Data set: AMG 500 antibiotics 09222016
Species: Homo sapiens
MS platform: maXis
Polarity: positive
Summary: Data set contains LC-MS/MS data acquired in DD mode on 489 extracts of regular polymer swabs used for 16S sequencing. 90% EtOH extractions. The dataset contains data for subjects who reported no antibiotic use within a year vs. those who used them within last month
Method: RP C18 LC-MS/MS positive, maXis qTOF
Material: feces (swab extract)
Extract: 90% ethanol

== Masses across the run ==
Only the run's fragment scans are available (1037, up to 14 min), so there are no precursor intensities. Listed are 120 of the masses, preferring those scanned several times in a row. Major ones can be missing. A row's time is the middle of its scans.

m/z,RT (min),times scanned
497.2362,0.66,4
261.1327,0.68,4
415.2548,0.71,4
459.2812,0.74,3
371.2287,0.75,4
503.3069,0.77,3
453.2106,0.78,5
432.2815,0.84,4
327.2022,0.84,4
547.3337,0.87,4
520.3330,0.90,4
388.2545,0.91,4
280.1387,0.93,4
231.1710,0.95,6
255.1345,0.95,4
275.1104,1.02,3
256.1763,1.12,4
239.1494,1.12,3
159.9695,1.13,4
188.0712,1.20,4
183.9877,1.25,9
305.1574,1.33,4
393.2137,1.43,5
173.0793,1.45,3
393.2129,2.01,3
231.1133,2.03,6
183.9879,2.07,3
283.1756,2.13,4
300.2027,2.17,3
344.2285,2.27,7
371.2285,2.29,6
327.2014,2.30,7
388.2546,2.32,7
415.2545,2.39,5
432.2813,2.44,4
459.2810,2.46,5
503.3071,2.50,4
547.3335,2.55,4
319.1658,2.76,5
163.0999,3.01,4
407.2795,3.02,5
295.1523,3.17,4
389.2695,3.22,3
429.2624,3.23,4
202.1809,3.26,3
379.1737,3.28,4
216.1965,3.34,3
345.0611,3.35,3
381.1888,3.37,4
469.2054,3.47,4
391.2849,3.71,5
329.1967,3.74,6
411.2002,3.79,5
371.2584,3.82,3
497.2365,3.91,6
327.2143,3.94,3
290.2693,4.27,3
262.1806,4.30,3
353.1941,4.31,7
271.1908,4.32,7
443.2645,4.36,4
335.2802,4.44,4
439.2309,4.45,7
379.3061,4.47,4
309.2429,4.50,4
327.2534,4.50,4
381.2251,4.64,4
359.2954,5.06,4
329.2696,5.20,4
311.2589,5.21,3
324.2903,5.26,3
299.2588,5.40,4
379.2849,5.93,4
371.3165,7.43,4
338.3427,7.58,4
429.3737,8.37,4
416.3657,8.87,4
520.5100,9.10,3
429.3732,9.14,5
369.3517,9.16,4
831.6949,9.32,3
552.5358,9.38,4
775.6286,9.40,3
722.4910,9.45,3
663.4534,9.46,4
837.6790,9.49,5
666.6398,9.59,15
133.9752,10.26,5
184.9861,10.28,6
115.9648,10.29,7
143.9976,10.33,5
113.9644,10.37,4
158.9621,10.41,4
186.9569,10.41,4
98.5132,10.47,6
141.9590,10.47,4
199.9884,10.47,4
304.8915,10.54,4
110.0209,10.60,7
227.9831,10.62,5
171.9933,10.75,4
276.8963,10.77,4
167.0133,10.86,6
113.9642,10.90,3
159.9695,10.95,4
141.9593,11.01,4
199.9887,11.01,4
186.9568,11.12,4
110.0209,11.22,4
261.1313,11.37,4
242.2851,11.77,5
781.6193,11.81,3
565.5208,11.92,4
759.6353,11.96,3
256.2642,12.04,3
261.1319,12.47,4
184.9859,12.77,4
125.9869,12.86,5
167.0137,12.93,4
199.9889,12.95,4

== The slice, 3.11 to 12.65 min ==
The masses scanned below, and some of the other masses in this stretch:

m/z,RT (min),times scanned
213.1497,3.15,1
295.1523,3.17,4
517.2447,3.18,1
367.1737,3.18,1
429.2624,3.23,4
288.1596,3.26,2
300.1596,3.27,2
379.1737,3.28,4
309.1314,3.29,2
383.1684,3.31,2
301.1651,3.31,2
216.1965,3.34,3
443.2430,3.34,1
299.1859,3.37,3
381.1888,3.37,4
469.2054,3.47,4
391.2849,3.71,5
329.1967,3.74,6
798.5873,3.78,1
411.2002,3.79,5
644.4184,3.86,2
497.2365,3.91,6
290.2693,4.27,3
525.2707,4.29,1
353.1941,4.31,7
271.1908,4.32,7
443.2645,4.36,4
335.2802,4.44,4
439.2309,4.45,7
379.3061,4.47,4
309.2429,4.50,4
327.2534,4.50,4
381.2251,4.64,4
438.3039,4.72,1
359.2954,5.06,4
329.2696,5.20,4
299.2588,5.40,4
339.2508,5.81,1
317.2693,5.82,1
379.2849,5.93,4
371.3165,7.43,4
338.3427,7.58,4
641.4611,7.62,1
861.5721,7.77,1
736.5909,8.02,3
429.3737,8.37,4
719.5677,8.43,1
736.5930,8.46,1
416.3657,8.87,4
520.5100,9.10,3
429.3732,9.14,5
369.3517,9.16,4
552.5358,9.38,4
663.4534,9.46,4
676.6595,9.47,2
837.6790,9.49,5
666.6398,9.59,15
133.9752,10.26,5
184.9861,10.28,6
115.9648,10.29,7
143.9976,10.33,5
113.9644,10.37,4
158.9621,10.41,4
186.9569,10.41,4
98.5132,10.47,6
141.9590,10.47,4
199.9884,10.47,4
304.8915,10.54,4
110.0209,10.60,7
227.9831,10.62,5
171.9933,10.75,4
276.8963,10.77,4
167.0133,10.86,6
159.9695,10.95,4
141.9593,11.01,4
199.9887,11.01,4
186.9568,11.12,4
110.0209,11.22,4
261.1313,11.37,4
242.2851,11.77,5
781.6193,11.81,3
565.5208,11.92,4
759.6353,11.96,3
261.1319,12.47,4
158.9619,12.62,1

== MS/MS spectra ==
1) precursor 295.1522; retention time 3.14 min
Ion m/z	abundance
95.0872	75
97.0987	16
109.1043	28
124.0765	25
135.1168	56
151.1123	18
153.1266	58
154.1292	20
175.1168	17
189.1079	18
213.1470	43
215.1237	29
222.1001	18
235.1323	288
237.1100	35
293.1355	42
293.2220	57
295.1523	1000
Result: Tentative composition C14H24NaO5+. Confidence 0.81.
Chance of each structure for C14H24O5 [M+Na]+: CC(=O)OC1CC(C(C)(C)O)C(OC(C)=O)CC1C, p=0.06; CC(=O)OCC(C)(OC(C)=O)C1CCC(CO)CC1 (in silico), p=0.04; none of these, p=0.90

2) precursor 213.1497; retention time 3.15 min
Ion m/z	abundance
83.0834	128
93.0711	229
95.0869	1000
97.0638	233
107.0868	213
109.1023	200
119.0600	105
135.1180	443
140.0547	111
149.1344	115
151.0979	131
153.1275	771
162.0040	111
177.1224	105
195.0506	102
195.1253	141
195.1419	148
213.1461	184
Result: Ion formula C12H21O3+; adduct and structure open. This scan alone may not settle the call.

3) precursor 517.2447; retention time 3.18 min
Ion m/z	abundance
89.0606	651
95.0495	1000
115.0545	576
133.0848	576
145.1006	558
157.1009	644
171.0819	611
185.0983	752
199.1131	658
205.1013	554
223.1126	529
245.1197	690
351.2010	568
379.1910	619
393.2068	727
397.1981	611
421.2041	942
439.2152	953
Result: Likely formula C28H36O9 ([M+H]+, ion C28H37O9+). Confidence 0.82.
Chance of each structure for C28H36O9 [M+H]+: CC(=O)OC1CC(O)C23COC(O)C1(C)C2CC(O)C1(C)C2C(=O)CC(c4ccoc4)C2(C)CC(=O)C13, p=0.18; CC(=O)OC1C(=O)C2C34COC(O)C(C)(CCC3O)C4CC(O)C2(C)C23OC2CC(c2ccoc2)C13C, p=0.03; none of these, p=0.79

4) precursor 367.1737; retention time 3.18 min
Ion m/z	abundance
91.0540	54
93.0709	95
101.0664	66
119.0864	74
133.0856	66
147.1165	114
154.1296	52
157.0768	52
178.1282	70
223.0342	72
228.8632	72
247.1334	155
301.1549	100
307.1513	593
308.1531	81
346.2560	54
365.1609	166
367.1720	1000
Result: Tentative composition C17H28NaO7+. Confidence 0.77.

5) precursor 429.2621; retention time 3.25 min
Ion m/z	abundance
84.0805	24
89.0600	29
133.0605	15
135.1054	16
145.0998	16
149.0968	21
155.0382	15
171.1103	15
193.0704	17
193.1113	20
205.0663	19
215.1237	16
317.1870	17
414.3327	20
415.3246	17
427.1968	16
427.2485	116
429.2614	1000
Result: Small ions: 149.0968 C10H13O+, 89.0600 C4H9O2+, 84.0805 C5H10N+.

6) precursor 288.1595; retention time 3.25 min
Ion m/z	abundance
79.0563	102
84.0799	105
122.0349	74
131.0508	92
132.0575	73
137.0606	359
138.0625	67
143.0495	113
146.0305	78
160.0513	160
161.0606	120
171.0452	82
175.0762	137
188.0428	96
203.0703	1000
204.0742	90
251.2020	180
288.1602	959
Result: Ion formula C17H22NO3+; adduct and structure open. This scan alone may not settle the call. Confidence 0.92.

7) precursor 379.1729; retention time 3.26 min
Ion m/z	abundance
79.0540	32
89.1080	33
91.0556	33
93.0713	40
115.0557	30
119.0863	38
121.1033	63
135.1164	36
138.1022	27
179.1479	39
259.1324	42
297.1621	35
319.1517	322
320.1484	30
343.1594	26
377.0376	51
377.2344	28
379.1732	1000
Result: Tentative composition C18H28NaO7+. Confidence 0.78.

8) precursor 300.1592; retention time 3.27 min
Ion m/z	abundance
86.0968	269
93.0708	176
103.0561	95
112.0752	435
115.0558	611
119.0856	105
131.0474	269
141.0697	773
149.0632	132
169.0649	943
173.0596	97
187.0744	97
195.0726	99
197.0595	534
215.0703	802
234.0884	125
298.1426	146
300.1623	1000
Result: Assigned ions: 215.0703 C13H11O3+, 197.0595 C13H9O2+, 169.0649 C12H9O+, 141.0697 C11H9+. Likely formula C18H21NO3 ([M+H]+, ion C18H22NO3+). Confidence 0.71.

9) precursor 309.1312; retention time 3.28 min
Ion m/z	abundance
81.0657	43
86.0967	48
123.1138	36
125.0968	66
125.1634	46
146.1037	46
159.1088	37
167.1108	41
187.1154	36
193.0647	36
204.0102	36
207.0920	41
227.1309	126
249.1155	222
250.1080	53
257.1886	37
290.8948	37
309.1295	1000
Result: Small ions: 125.0968 C8H13O+, 86.0967 C5H12N+.

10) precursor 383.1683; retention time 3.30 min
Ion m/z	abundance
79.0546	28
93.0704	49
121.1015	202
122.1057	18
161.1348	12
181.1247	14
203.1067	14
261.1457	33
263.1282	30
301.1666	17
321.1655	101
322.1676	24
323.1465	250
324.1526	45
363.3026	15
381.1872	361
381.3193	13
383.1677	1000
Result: Likely formula C17H28O8 ([M+Na]+, ion C17H28NaO8+).

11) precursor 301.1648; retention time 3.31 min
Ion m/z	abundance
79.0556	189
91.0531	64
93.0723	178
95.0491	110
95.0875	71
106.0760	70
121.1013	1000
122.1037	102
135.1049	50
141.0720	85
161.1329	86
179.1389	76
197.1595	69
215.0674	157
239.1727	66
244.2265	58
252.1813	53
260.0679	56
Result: Fragments: 121.1013 C9H13+, 95.0491 C6H7O+. Tentative composition C15H25O6+. Confidence 0.80.

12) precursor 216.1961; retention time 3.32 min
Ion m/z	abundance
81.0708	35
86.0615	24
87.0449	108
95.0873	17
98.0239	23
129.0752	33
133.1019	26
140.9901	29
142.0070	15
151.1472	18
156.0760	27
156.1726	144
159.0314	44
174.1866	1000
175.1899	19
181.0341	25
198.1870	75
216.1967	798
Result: Likely formula C12H25NO2 ([M+H]+, ion C12H26NO2+). This scan alone may not settle the call. Confidence 0.89.
Chance of each structure for C12H25NO2 [M+H]+: CC(=O)NCCCCCCCCCCO (in silico), p=0.13; CCCCCCCCN(CCO)C(C)=O (in silico), p=0.05; none of these, p=0.82

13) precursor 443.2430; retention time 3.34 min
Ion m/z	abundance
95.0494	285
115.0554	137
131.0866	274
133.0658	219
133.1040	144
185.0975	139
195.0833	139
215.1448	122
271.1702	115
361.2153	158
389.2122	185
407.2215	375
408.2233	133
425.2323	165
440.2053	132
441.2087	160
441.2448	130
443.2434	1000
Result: Fragments: 407.2215 C26H31O4+, 95.0494 C6H7O+. Ion formula C26H35O6+; adduct and structure open.

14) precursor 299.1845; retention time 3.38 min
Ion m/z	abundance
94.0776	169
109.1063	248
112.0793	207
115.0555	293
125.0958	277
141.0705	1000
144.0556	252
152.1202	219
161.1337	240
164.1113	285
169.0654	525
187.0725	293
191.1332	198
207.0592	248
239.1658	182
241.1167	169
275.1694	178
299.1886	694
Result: Small ions: 161.1337 C12H17+, 141.0705 C11H9+, 115.0555 C9H7+.

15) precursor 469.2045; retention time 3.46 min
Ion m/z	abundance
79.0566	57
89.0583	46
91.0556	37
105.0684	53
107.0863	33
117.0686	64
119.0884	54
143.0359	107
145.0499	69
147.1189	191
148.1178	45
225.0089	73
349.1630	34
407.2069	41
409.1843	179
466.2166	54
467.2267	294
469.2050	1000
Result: Tentative composition C21H34NaO10+.

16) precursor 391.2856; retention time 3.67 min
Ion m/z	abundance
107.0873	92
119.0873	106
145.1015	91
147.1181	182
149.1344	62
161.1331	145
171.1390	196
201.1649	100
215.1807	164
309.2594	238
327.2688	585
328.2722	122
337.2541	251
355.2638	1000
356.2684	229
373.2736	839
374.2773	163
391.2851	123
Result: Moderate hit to 12-Ketolithocholic acid, CC(CCC(=O)O)C1CCC2C3CCC4CC(O)CCC4(C)C3CC(=O)C12C; C24H38O4 as [M+H]+. The formula is firmer than the structure. Compound class: Lipids and lipid-like molecules > Steroids and steroid derivatives.

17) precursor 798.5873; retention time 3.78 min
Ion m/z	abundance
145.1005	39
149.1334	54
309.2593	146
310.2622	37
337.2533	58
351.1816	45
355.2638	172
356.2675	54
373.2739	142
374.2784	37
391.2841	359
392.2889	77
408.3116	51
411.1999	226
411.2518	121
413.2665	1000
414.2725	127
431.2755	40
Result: Appears at about the same time as scan 16, and together they fit one molecule, C24H38O4, as [M+H]+ there and [2M+NH4]+ here. So this ion is probably C48H80NO8+.

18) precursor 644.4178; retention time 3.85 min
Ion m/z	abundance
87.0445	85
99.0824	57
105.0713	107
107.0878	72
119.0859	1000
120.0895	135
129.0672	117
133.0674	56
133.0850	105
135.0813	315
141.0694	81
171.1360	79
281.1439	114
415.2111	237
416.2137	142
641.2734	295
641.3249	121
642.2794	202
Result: Small ions: 141.0694 C11H9+, 135.0813 C9H11O+, 119.0859 C9H11+, 87.0445 C4H7O2+.

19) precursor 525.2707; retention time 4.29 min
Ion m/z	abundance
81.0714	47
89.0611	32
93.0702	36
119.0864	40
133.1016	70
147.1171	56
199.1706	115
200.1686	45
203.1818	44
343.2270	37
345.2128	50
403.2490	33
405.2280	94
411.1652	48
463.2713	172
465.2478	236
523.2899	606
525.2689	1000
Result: Small ions: 147.1171 C11H15+, 133.1016 C10H13+, 119.0864 C9H11+, 93.0702 C7H9+.

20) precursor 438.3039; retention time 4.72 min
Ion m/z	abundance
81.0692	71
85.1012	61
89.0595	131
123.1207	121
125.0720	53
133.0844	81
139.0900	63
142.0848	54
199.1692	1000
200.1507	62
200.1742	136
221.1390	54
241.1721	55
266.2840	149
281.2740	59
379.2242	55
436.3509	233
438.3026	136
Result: Small ions: 125.0720 C6H9N2O+, 89.0595 C4H9O2+, 85.1012 C6H13+.

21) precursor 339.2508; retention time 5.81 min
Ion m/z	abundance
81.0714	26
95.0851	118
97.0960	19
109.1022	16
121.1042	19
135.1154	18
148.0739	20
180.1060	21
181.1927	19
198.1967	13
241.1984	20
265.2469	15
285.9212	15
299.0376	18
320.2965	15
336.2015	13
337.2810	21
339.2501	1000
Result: Ion formula C18H36NaO4+; adduct and structure open. Another ion of the same compound would help confirm this.

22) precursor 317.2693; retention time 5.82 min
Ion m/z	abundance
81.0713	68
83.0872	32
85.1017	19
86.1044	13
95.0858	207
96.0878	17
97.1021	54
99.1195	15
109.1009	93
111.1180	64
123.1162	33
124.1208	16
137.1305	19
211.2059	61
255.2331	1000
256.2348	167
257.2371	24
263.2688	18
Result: Assigned ions: 255.2331 C16H31O2+, 109.1009 C8H13+, 95.0858 C7H11+. Likely 2-(2-hydroxyethoxy)ethyl tetradecanoate, CCCCCCCCCCCCCC(=O)OCCOCCO or a close isomer (C18H36O4, [M+H]+). Confidence 0.73. Likely class: Fatty Acyls.

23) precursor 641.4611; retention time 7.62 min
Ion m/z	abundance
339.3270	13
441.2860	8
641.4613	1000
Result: Tentative composition C34H66NaO9+. Another ion of the same compound would help confirm this. Confidence 0.62.

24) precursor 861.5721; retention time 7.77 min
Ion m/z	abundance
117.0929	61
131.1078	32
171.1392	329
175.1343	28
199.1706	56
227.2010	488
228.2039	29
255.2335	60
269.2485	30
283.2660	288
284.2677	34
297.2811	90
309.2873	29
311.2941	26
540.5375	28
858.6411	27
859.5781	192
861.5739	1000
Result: Small ions: 171.1392 C10H19O2+, 131.1078 C7H15O2+.

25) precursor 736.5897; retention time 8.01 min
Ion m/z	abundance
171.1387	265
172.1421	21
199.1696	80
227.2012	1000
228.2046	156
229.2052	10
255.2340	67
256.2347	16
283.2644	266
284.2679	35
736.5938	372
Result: Candidate ion formulas, none certain: C47H78NO5+, score 0.50. If C47H78NO5+: assigned ions: 283.2644 C18H35O2+, 255.2340 C16H31O2+, 227.2012 C14H27O2+, 199.1696 C12H23O2+, 171.1387 C10H19O2+.

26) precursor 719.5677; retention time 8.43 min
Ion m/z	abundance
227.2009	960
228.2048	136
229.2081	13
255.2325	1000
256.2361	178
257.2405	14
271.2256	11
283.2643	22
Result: Candidate ion formulas, none certain: C40H79O10+, score 0.56; C39H80N2O7P+, score 0.08. If right, neutral C40H78O10, [M+H]+.

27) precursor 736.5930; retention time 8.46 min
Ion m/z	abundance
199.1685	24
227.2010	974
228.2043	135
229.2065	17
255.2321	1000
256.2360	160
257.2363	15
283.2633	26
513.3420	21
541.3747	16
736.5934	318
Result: Tentative composition C43H79N2O7+. The selected precursor is its M+1 isotope peak. Confidence 0.59.

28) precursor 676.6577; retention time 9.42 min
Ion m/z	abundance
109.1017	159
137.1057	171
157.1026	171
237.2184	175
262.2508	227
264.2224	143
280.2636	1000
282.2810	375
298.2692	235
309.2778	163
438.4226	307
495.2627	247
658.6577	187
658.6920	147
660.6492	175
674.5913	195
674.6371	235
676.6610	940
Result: Tentative composition C44H86NO3+. This scan alone may not settle the call.

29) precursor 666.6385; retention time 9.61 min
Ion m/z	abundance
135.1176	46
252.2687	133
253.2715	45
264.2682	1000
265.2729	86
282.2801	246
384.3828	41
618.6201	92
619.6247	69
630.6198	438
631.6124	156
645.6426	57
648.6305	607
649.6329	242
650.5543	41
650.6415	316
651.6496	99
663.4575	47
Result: Likely formula C42H83NO4 ([M+H]+, ion C42H84NO4+). Confidence 0.97. Likely class: Organooxygen compounds.

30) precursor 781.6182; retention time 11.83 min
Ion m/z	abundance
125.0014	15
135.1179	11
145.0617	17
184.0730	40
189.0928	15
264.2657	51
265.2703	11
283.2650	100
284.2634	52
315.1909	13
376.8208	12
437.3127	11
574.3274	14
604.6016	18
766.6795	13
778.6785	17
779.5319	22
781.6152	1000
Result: Small ions: 135.1179 C10H15+.

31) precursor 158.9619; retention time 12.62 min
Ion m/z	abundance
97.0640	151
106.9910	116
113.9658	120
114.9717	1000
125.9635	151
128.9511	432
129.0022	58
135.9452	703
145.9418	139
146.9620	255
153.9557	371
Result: Reads as salt cluster ion. Confidence 0.80.

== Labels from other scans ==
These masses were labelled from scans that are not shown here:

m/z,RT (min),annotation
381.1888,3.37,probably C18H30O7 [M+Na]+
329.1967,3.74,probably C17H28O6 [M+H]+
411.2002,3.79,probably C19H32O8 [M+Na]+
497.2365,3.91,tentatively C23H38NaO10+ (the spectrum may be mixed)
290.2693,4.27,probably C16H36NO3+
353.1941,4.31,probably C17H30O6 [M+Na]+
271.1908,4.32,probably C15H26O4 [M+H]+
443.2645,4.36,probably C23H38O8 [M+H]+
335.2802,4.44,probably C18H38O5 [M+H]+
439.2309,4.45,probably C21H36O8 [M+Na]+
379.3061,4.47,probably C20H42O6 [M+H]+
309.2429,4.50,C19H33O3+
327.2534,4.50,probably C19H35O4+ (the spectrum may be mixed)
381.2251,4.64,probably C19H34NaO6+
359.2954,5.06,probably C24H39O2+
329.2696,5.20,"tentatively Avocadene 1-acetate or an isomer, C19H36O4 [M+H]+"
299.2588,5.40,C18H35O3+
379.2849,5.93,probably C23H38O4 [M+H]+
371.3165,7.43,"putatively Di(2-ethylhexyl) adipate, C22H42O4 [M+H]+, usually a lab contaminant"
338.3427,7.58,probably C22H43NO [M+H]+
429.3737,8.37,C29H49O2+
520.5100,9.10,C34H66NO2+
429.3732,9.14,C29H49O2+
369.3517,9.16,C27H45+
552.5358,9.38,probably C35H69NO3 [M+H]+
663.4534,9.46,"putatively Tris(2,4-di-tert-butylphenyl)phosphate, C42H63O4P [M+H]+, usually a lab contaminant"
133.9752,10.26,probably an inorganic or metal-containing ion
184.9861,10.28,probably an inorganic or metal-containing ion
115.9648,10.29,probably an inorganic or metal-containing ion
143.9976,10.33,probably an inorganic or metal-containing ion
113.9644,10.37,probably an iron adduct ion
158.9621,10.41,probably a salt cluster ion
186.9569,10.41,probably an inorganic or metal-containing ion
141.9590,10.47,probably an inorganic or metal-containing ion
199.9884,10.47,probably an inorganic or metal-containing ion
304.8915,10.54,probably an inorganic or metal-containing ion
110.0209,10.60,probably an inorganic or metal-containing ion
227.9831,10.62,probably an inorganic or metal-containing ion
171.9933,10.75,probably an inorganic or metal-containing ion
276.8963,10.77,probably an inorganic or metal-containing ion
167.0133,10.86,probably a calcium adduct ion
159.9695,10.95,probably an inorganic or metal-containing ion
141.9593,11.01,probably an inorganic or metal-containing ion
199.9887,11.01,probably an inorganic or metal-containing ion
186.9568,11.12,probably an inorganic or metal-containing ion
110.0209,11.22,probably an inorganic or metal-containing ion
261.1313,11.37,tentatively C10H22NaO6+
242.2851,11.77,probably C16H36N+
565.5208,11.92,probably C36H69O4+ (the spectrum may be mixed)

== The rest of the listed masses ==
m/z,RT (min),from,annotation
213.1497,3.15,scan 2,probably C12H21O3+
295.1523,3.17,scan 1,tentatively C14H24NaO5+
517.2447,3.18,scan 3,probably C28H36O9 [M+H]+
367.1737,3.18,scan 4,tentatively C17H28NaO7+
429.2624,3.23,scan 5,not assigned
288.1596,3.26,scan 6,probably C17H22NO3+
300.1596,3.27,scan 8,probably C18H21NO3 [M+H]+
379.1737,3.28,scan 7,tentatively C18H28NaO7+
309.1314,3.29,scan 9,not assigned
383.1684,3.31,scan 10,probably C17H28O8 [M+Na]+
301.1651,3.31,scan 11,tentatively C15H25O6+
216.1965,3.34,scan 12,probably C12H25NO2 [M+H]+
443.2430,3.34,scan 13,probably C26H35O6+
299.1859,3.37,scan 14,not assigned
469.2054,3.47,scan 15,tentatively C21H34NaO10+
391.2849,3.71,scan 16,"tentatively 12-Ketolithocholic acid or an isomer, C24H38O4 [M+H]+"
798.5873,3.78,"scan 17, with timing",probably [2M+NH4]+ of the molecule that gives 391.2849 (tentatively 12-Ketolithocholic acid or an isomer)
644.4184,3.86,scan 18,not assigned
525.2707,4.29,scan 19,not assigned
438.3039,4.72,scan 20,not assigned
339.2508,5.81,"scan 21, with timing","probably [M+Na]+ of the molecule that gives 317.2693 (likely 2-(2-hydroxyethoxy)ethyl tetradecanoate or an isomer), usually a lab contaminant"
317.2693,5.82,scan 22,"likely 2-(2-hydroxyethoxy)ethyl tetradecanoate or an isomer, C18H36O4 [M+H]+, usually a lab contaminant"
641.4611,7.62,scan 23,tentatively C34H66NaO9+
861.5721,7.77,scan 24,not assigned
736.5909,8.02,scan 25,not assigned
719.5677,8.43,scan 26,not assigned
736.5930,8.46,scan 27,perhaps an isotope peak of C43H79N2O7+
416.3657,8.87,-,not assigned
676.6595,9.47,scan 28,tentatively C44H86NO3+
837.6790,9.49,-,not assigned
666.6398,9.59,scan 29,probably C42H83NO4 [M+H]+
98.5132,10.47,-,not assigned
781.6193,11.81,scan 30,not assigned
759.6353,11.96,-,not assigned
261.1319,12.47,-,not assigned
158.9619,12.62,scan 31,probably a salt cluster ion

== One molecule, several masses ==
- At 3.71 min, 2 masses probably come from one molecule, tentatively 12-Ketolithocholic acid or an isomer (C24H38O4): 391.2849 [M+H]+ and 798.5873 [2M+NH4]+.
- At 5.82 min, 2 masses probably come from one molecule, likely 2-(2-hydroxyethoxy)ethyl tetradecanoate or an isomer (C18H36O4), usually a lab contaminant: 317.2693 [M+H]+ and 339.2508 [M+Na]+.